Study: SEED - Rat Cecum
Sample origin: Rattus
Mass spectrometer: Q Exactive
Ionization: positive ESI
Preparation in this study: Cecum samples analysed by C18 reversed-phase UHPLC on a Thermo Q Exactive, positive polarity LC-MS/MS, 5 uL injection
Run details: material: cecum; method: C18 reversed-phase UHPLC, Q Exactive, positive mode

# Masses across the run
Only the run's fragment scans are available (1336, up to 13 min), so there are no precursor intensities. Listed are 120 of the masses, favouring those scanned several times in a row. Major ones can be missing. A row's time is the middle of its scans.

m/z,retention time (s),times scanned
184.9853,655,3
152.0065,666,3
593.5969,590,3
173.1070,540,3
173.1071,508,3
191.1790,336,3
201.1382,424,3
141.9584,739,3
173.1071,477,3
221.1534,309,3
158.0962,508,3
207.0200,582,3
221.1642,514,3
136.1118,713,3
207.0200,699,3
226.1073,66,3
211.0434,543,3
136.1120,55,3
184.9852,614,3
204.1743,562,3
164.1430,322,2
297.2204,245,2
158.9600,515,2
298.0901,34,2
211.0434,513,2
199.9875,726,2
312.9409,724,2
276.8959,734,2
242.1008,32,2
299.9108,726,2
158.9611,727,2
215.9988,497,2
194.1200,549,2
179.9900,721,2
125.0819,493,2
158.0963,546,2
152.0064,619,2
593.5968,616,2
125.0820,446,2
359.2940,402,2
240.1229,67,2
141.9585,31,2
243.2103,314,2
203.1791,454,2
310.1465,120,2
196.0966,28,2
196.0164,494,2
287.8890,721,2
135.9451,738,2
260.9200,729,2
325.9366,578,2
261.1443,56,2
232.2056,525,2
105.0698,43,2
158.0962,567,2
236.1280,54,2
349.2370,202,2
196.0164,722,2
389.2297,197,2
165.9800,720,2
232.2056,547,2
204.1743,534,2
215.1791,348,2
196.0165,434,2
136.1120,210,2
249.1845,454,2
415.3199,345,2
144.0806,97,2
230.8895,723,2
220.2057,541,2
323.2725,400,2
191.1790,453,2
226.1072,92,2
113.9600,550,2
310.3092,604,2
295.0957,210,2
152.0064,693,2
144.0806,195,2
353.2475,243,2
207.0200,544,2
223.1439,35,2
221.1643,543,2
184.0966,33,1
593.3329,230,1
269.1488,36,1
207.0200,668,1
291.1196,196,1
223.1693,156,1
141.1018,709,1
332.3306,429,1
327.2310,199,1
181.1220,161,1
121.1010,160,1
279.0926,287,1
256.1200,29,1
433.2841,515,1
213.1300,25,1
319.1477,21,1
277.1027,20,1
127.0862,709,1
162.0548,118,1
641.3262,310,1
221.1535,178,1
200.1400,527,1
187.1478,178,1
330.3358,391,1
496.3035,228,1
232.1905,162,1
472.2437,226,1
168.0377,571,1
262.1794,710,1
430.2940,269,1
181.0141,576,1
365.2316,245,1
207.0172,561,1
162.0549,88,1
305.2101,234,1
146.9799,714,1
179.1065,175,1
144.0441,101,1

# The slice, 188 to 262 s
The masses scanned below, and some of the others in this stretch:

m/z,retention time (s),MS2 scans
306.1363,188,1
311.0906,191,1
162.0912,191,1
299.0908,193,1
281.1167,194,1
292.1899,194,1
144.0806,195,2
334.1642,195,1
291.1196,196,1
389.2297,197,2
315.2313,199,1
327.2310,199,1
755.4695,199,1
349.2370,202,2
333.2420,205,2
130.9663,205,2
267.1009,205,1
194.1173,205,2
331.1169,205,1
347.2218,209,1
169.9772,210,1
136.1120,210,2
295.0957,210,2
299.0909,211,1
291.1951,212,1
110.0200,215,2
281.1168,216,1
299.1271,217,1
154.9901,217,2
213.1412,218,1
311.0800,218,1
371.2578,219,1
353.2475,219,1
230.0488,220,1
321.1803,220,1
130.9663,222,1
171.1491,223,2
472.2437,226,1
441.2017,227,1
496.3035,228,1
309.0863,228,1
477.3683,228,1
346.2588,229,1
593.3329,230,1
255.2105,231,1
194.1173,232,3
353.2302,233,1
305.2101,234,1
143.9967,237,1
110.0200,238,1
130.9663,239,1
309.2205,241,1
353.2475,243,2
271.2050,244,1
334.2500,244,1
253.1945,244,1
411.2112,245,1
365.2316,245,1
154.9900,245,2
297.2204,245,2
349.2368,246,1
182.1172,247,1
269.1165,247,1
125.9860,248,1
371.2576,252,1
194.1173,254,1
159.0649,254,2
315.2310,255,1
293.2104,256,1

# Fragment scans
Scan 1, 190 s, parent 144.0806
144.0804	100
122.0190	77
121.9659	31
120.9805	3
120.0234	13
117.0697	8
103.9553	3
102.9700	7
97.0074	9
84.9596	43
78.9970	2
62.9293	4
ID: Composition C10H10N+; not identified further. Another ion of the same compound would help confirm this. Some main peaks are unassigned, so the spectrum may be mixed.

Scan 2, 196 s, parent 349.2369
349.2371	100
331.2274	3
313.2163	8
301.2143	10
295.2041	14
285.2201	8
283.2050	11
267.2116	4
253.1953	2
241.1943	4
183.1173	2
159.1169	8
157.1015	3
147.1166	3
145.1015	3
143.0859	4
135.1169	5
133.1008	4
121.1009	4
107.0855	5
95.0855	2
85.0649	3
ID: [M+H]+ of C21H32O4; a weak lead is Alfadolone, CC12CC(=O)C3C(CCC4CC(O)CCC43C)C1CCC2C(=O)CO or something close to it.
Ranked candidates for C21H32O4 [M+H]+: Alfadolone, CC12CC(=O)C3C(CCC4CC(O)CCC43C)C1CCC2C(=O)CO 0.42 | CC(=O)C1(O)CCC2C3CCC4CC(O)CCC4(C)C3C(=O)CC21C 0.14 | CC12CCCCC1CCC1C2C2CC3(C(O)O2)C(C(=O)CO)CCC13 0.09 | CC12CCC(O)CC1CCC1C2CCC2(C)C1CC1OC12C(=O)CO 0.04 | CC12CC3OC34C(CCC3CCCCC34C)C1CCC2(O)C(=O)CO 0.04 | not listed 0.27
Peaks: 349.2371 C21H33O4+ (precursor) | 331.2274 C21H31O3+ (loss of H2O) | 313.2163 C21H29O2+ (loss of 2 H2O) | 295.2041 C21H27O+ (loss of 3 H2O) | 285.2201 C20H29O+ (loss of CH2O2 + H2O) | 283.2050 C20H27O+ | 253.1953 C19H25+ | 241.1943 C18H25+ (loss of C3H8O4) | 183.1173 C14H15+ | 159.1169 C12H15+ (loss of C9H18O4) | 157.1015 C12H13+ (loss of C9H20O4) | 147.1166 C11H15+ | 145.1015 C11H13+ | 143.0859 C11H11+ | 135.1169 C10H15+ | 133.1008 C10H13+ | 121.1009 C9H13+ | 107.0855 C8H11+ | 95.0855 C7H11+ | 85.0649 C5H9O+

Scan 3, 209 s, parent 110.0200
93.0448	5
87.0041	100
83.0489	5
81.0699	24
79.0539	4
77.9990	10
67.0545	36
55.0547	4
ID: Reads as inorganic or metal-containing ion. A better scan would help confirm this.

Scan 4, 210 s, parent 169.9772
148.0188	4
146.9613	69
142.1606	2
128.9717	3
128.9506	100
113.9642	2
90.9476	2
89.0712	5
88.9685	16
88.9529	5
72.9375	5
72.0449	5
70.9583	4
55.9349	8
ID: Reads as inorganic or metal-containing ion.

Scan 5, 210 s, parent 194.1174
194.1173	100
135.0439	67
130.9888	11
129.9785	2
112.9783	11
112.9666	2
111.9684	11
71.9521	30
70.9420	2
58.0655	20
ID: Likely formula C11H16NO2 ([M]+, ion C11H16NO2+).
Ranked candidates for C11H16NO2 [M]+: (4-carboxyphenyl)methyl-trimethylazanium, C[N+](C)(C)Cc1ccc(C(=O)O)cc1 0.48 | (3-carboxyphenyl)methyl-trimethylazanium, C[N+](C)(C)Cc1cccc(C(=O)O)c1 0.03 | not listed 0.49
Peaks: 194.1173 C11H16NO2+ (precursor) | 135.0439 C8H7O2+ (loss of C3H9N) | 58.0655 C3H8N+ (loss of C8H8O2)

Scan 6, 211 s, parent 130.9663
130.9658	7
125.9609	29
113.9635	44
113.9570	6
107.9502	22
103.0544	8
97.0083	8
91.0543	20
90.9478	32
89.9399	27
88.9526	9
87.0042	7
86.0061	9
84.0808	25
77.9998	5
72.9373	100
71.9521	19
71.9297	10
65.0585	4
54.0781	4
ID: Reads as inorganic or metal-containing ion.

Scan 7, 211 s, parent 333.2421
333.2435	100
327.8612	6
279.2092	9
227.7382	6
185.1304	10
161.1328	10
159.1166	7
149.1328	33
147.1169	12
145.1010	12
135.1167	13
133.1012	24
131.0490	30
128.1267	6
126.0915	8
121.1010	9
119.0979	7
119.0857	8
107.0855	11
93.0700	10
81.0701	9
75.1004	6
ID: Likely formula C21H32O3 ([M+H]+, ion C21H33O3+). Likely class: Steroids and steroid derivatives.
Ranked candidates for C21H32O3 [M+H]+: 5beta-dihydrodeoxycorticosterone, CC12CCC(=O)CC1CCC1C2CCC2(C)C(C(=O)CO)CCC12 0.20 | oxymetholone, CC12CC(=CO)C(=O)CC1CCC1C2CCC2(C)C1CCC2(C)O 0.14 | CC12CCC3C4CCC5(O)CC5C4CCC3C1CCC2C(=O)CO 0.12 | Alfaxalone, CC(=O)C1CCC2C3CCC4CC(O)CCC4(C)C3C(=O)CC12C 0.09 | CC12CC3OC3CC1CCC1C2CCC2(C)C(C(=O)CO)CCC12 0.05 | not listed 0.40
Peaks: 333.2435 C21H33O3+ (precursor) | 279.2092 C21H27+ (loss of 3 H2O) | 161.1328 C12H17+ (loss of C9H16O3) | 159.1166 C12H15+ (loss of C9H18O3) | 149.1328 C11H17+ (loss of C10H16O3) | 147.1169 C11H15+ (loss of C10H18O3) | 145.1010 C11H13+ (loss of C10H20O3) | 135.1167 C10H15+ (loss of C11H18O3) | 133.1012 C10H13+ | 131.0490 C9H7O+ | 121.1010 C9H13+ | 119.0857 C9H11+ | 107.0855 C8H11+ | 93.0700 C7H9+ | 81.0701 C6H9+

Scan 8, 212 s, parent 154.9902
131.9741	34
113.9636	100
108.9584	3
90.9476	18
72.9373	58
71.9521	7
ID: Reads as inorganic or metal-containing ion.

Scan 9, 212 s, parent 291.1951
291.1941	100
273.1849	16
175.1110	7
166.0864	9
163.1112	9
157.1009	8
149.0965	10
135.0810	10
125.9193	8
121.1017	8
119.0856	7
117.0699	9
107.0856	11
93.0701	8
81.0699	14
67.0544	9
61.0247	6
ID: Composition C18H27O3+; not identified further.
Peaks: 291.1941 C18H27O3+ (precursor) | 273.1849 C18H25O2+ (loss of H2O) | 175.1110 C12H15O+ (loss of C6H12O2) | 163.1112 C11H15O+ (loss of C7H12O2) | 157.1009 C12H13+ (loss of C6H14O3) | 149.0965 C10H13O+ (loss of C8H14O2) | 135.0810 C9H11O+ (loss of C9H16O2) | 121.1017 C9H13+ (loss of C9H14O3) | 119.0856 C9H11+ (loss of C9H16O3) | 117.0699 C9H9+ (loss of C9H18O3) | 107.0856 C8H11+ (loss of C10H16O3) | 93.0701 C7H9+ (loss of C11H18O3) | 81.0699 C6H9+ | 67.0544 C5H7+

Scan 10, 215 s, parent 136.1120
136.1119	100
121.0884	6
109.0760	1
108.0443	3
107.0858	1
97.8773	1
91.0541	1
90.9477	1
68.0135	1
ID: Composition C9H14N+; not identified further. A better scan would help confirm this.
Peaks: 136.1119 C9H14N+ (precursor) | 121.0884 C8H11N+• | 107.0858 C8H11+ (loss of CH3N) | 91.0541 C7H7+ (loss of C2H7N)

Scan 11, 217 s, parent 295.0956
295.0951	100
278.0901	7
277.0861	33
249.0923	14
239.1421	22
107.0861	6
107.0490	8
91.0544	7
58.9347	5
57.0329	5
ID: Best ion formula, uncertain: C18H15O4+.

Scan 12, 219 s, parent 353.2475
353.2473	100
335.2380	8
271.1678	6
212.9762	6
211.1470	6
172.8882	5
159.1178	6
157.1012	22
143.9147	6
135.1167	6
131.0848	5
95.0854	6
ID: Best ion formula, uncertain: C24H33O2+.
Ranked candidates for C24H32O2 [M+H]+: C=C=CC1(O)CCC2C3CCC4=CC(=O)CCC4C3(C)CCC21CC=C 0.09 | C=C1C=CCCC2(C)CCC(=O)C2C(=C)C=CCCC2(C)CCC(=O)C12 0.03 | not listed 0.88
Peaks: 353.2473 C24H33O2+ (precursor) | 271.1678 C18H23O2+ (loss of C6H10) | 211.1470 C16H19+ (loss of C8H14O2) | 157.1012 C12H13+ (loss of C12H20O2) | 135.1167 C10H15+ | 131.0848 C10H11+ | 95.0854 C7H11+

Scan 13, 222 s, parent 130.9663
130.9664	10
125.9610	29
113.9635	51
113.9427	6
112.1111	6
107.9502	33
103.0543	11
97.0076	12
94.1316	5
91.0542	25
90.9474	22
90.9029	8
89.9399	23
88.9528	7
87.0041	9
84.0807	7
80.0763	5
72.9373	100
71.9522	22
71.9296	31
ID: Reads as inorganic or metal-containing ion.

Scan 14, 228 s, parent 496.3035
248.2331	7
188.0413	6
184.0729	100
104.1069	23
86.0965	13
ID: [M+H]+ of PC 15:0, C23H46NO8P.
Peaks: 184.0729 C5H15NO4P+ | 104.1069 C5H14NO+ | 86.0965 C5H12N+

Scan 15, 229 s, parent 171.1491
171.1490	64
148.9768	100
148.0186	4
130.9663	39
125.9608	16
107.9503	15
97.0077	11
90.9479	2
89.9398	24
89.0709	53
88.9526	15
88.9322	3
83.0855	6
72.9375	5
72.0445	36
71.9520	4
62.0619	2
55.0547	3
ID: Best ion formula, uncertain: C9H19N2O+. Some main peaks are unassigned, so the spectrum may be mixed.

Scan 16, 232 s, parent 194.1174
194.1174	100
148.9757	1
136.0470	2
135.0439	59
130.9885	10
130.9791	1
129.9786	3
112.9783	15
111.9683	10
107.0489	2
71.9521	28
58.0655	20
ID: Likely formula C11H16NO2 ([M]+, ion C11H16NO2+).
Ranked candidates for C11H16NO2 [M]+: (4-carboxyphenyl)methyl-trimethylazanium, C[N+](C)(C)Cc1ccc(C(=O)O)cc1 0.48 | (3-carboxyphenyl)methyl-trimethylazanium, C[N+](C)(C)Cc1cccc(C(=O)O)c1 0.03 | not listed 0.49
Peaks: 194.1174 C11H16NO2+ (precursor) | 135.0439 C8H7O2+ (loss of C3H9N) | 58.0655 C3H8N+ (loss of C8H8O2)

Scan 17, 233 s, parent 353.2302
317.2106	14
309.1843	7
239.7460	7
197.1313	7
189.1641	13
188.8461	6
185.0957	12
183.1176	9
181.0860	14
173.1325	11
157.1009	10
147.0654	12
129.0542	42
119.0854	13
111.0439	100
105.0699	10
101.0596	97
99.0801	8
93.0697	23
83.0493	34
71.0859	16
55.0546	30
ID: Composition C20H33O5+; not identified further.
Peaks: 317.2106 C20H29O3+ (loss of 2 H2O) | 189.1641 C14H21+ (loss of C6H12O5) | 185.0957 C13H13O+ | 181.0860 C10H13O3+ (loss of C10H20O2) | 173.1325 C13H17+ (loss of C7H16O5) | 157.1009 C12H13+ | 147.0654 C6H11O4+ | 129.0542 C6H9O3+ | 119.0854 C9H11+ | 111.0439 C6H7O2+ | 105.0699 C8H9+ | 101.0596 C5H9O2+ | 99.0801 C6H11O+ | 93.0697 C7H9+ | 83.0493 C5H7O+ | 71.0859 C5H11+ | 55.0546 C4H7+

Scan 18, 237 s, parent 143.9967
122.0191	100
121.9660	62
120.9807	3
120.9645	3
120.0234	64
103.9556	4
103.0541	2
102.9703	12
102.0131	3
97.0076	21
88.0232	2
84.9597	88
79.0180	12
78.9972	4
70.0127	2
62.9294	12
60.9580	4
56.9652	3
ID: Reads as inorganic or metal-containing ion. A better scan would help confirm this.

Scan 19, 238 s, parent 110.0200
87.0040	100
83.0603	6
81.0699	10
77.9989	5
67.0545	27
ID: Reads as inorganic or metal-containing ion. A better scan would help confirm this.

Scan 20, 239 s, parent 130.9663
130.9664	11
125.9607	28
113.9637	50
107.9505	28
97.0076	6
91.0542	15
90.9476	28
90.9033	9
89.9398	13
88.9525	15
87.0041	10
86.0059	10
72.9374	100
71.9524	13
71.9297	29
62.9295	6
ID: Reads as inorganic or metal-containing ion.

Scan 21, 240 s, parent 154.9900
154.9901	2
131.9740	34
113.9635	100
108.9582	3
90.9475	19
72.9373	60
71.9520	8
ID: Reads as inorganic or metal-containing ion.

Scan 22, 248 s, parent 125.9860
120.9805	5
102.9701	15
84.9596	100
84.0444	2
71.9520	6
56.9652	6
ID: Probably not a sample metabolite as such: calcium adduct ion, CaC3H4NO2+.

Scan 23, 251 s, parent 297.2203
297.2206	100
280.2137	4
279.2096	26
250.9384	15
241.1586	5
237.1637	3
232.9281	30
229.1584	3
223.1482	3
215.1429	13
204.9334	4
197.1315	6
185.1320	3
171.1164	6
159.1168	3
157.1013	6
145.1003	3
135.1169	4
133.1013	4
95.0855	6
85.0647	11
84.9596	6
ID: Composition C21H29O+; not identified further. A better scan would help confirm this.
Peaks: 297.2206 C21H29O+ (precursor) | 279.2096 C21H27+ (loss of H2O) | 241.1586 C17H21O+ (loss of C4H8) | 237.1637 C18H21+ (loss of C3H8O) | 229.1584 C16H21O+ (loss of C5H8) | 223.1482 C17H19+ (loss of C4H10O) | 215.1429 C15H19O+ (loss of C6H10) | 197.1315 C15H17+ (loss of C6H12O) | 185.1320 C14H17+ (loss of C7H12O) | 171.1164 C13H15+ (loss of C8H14O) | 159.1168 C12H15+ (loss of C9H14O) | 157.1013 C12H13+ (loss of C9H16O) | 145.1003 C11H13+ (loss of C10H16O) | 135.1169 C10H15+ (loss of C11H14O) | 133.1013 C10H13+ (loss of C11H16O) | 95.0855 C7H11+ | 85.0647 C5H9O+

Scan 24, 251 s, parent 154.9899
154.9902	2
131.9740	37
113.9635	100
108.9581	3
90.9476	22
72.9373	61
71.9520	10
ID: Reads as inorganic or metal-containing ion.

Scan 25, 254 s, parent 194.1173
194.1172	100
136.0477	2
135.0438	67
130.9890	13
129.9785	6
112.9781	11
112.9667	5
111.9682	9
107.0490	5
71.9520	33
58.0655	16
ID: Likely formula C11H16NO2 ([M]+, ion C11H16NO2+).
Ranked candidates for C11H16NO2 [M]+: (4-carboxyphenyl)methyl-trimethylazanium, C[N+](C)(C)Cc1ccc(C(=O)O)cc1 0.48 | (3-carboxyphenyl)methyl-trimethylazanium, C[N+](C)(C)Cc1cccc(C(=O)O)c1 0.03 | not listed 0.49
Peaks: 194.1172 C11H16NO2+ (precursor) | 135.0438 C8H7O2+ (loss of C3H9N) | 107.0490 C7H7O+ (loss of C4H9NO) | 58.0655 C3H8N+ (loss of C8H8O2)

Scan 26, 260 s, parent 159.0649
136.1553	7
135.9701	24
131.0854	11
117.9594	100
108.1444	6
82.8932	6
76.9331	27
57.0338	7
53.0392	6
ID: Reads as inorganic or metal-containing ion.

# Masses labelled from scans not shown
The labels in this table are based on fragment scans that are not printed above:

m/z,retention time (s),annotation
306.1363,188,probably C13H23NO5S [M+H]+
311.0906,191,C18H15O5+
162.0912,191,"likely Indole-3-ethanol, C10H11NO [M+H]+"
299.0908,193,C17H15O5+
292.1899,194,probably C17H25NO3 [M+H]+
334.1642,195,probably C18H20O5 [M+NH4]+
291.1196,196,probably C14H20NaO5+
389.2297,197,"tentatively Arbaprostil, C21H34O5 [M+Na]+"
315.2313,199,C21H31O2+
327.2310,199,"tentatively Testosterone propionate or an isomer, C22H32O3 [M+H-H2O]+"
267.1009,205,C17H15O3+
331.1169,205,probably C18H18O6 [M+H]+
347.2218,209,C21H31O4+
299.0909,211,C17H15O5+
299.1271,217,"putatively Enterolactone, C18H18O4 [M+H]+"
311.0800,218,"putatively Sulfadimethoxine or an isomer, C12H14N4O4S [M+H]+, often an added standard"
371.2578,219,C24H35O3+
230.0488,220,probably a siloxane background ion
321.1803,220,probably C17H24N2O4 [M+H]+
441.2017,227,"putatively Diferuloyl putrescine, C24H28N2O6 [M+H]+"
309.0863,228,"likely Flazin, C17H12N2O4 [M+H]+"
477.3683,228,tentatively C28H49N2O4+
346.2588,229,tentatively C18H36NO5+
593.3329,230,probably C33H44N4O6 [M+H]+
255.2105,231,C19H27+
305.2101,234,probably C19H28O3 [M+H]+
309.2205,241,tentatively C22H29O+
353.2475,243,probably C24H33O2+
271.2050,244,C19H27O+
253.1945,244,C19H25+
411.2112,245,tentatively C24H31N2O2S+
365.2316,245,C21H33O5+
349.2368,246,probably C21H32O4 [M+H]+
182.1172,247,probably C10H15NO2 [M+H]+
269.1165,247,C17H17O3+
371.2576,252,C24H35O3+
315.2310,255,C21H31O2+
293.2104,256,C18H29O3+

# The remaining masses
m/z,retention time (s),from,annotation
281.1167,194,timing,probably [M+H-2H2O]+ of the molecule that gives 334.1642 (C18H20O5)
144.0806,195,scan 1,probably C10H10N+ (the spectrum may be mixed)
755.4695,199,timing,probably [2M+Na]+ of the molecule that gives 389.2297 (tentatively Arbaprostil)
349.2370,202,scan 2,"tentatively Alfadolone or an isomer, C21H32O4 [M+H]+"
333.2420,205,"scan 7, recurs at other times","probably C21H32O3 [M+H]+ (perhaps background, or a peak's tail)"
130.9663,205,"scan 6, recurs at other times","probably an inorganic or metal-containing ion (perhaps background, or a peak's tail)"
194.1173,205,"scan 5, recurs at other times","probably C11H16NO2 [M]+ (perhaps background, or a peak's tail)"
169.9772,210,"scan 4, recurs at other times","probably an inorganic or metal-containing ion (perhaps background, or a peak's tail)"
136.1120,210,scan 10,probably C9H14N+
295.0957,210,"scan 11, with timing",probably [M+H-2H2O]+ of the molecule that gives 331.1169 (C18H18O6)
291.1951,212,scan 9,C18H27O3+
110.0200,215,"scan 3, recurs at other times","probably an inorganic or metal-containing ion (perhaps background, or a peak's tail)"
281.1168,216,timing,probably [M+H-H2O]+ of the molecule that gives 299.1271 (putatively Enterolactone)
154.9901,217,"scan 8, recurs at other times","probably an inorganic or metal-containing ion (perhaps background, or a peak's tail)"
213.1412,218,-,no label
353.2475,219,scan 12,tentatively C24H33O2+
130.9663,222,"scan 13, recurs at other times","probably an inorganic or metal-containing ion (perhaps background, or a peak's tail)"
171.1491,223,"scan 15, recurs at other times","tentatively C9H19N2O+ (the spectrum may be mixed) (perhaps background, or a peak's tail)"
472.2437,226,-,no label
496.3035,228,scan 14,"PC 15:0, C23H46NO8P [M+H]+"
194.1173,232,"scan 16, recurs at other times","probably C11H16NO2 [M]+ (perhaps background, or a peak's tail)"
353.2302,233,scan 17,C20H33O5+
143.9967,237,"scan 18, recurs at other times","probably an inorganic or metal-containing ion (perhaps background, or a peak's tail)"
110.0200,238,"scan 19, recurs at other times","probably an inorganic or metal-containing ion (perhaps background, or a peak's tail)"
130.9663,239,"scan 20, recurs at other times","probably an inorganic or metal-containing ion (perhaps background, or a peak's tail)"
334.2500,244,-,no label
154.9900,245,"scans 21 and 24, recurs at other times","probably an inorganic or metal-containing ion (perhaps background, or a peak's tail)"
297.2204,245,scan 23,probably C21H29O+
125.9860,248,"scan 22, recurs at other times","probably a calcium adduct ion (perhaps background, or a peak's tail)"
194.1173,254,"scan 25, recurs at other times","probably C11H16NO2 [M]+ (perhaps background, or a peak's tail)"
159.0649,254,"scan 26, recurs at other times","probably an inorganic or metal-containing ion (perhaps background, or a peak's tail)"

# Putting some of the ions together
- At 195 s, 2 masses probably come from one molecule, C18H20O5: 334.1642 [M+NH4]+ and 281.1167 [M+H-2H2O]+.
- At 197 s, 2 masses probably come from one molecule, tentatively Arbaprostil (C21H34O5): 389.2297 [M+Na]+ and 755.4695 [2M+Na]+.
- At 205 s, 2 masses probably come from one molecule, C18H18O6: 331.1169 [M+H]+ and 295.0957 [M+H-2H2O]+.
- At 217 s, 2 masses probably come from one molecule, putatively Enterolactone (C18H18O4): 299.1271 [M+H]+ and 281.1168 [M+H-H2O]+.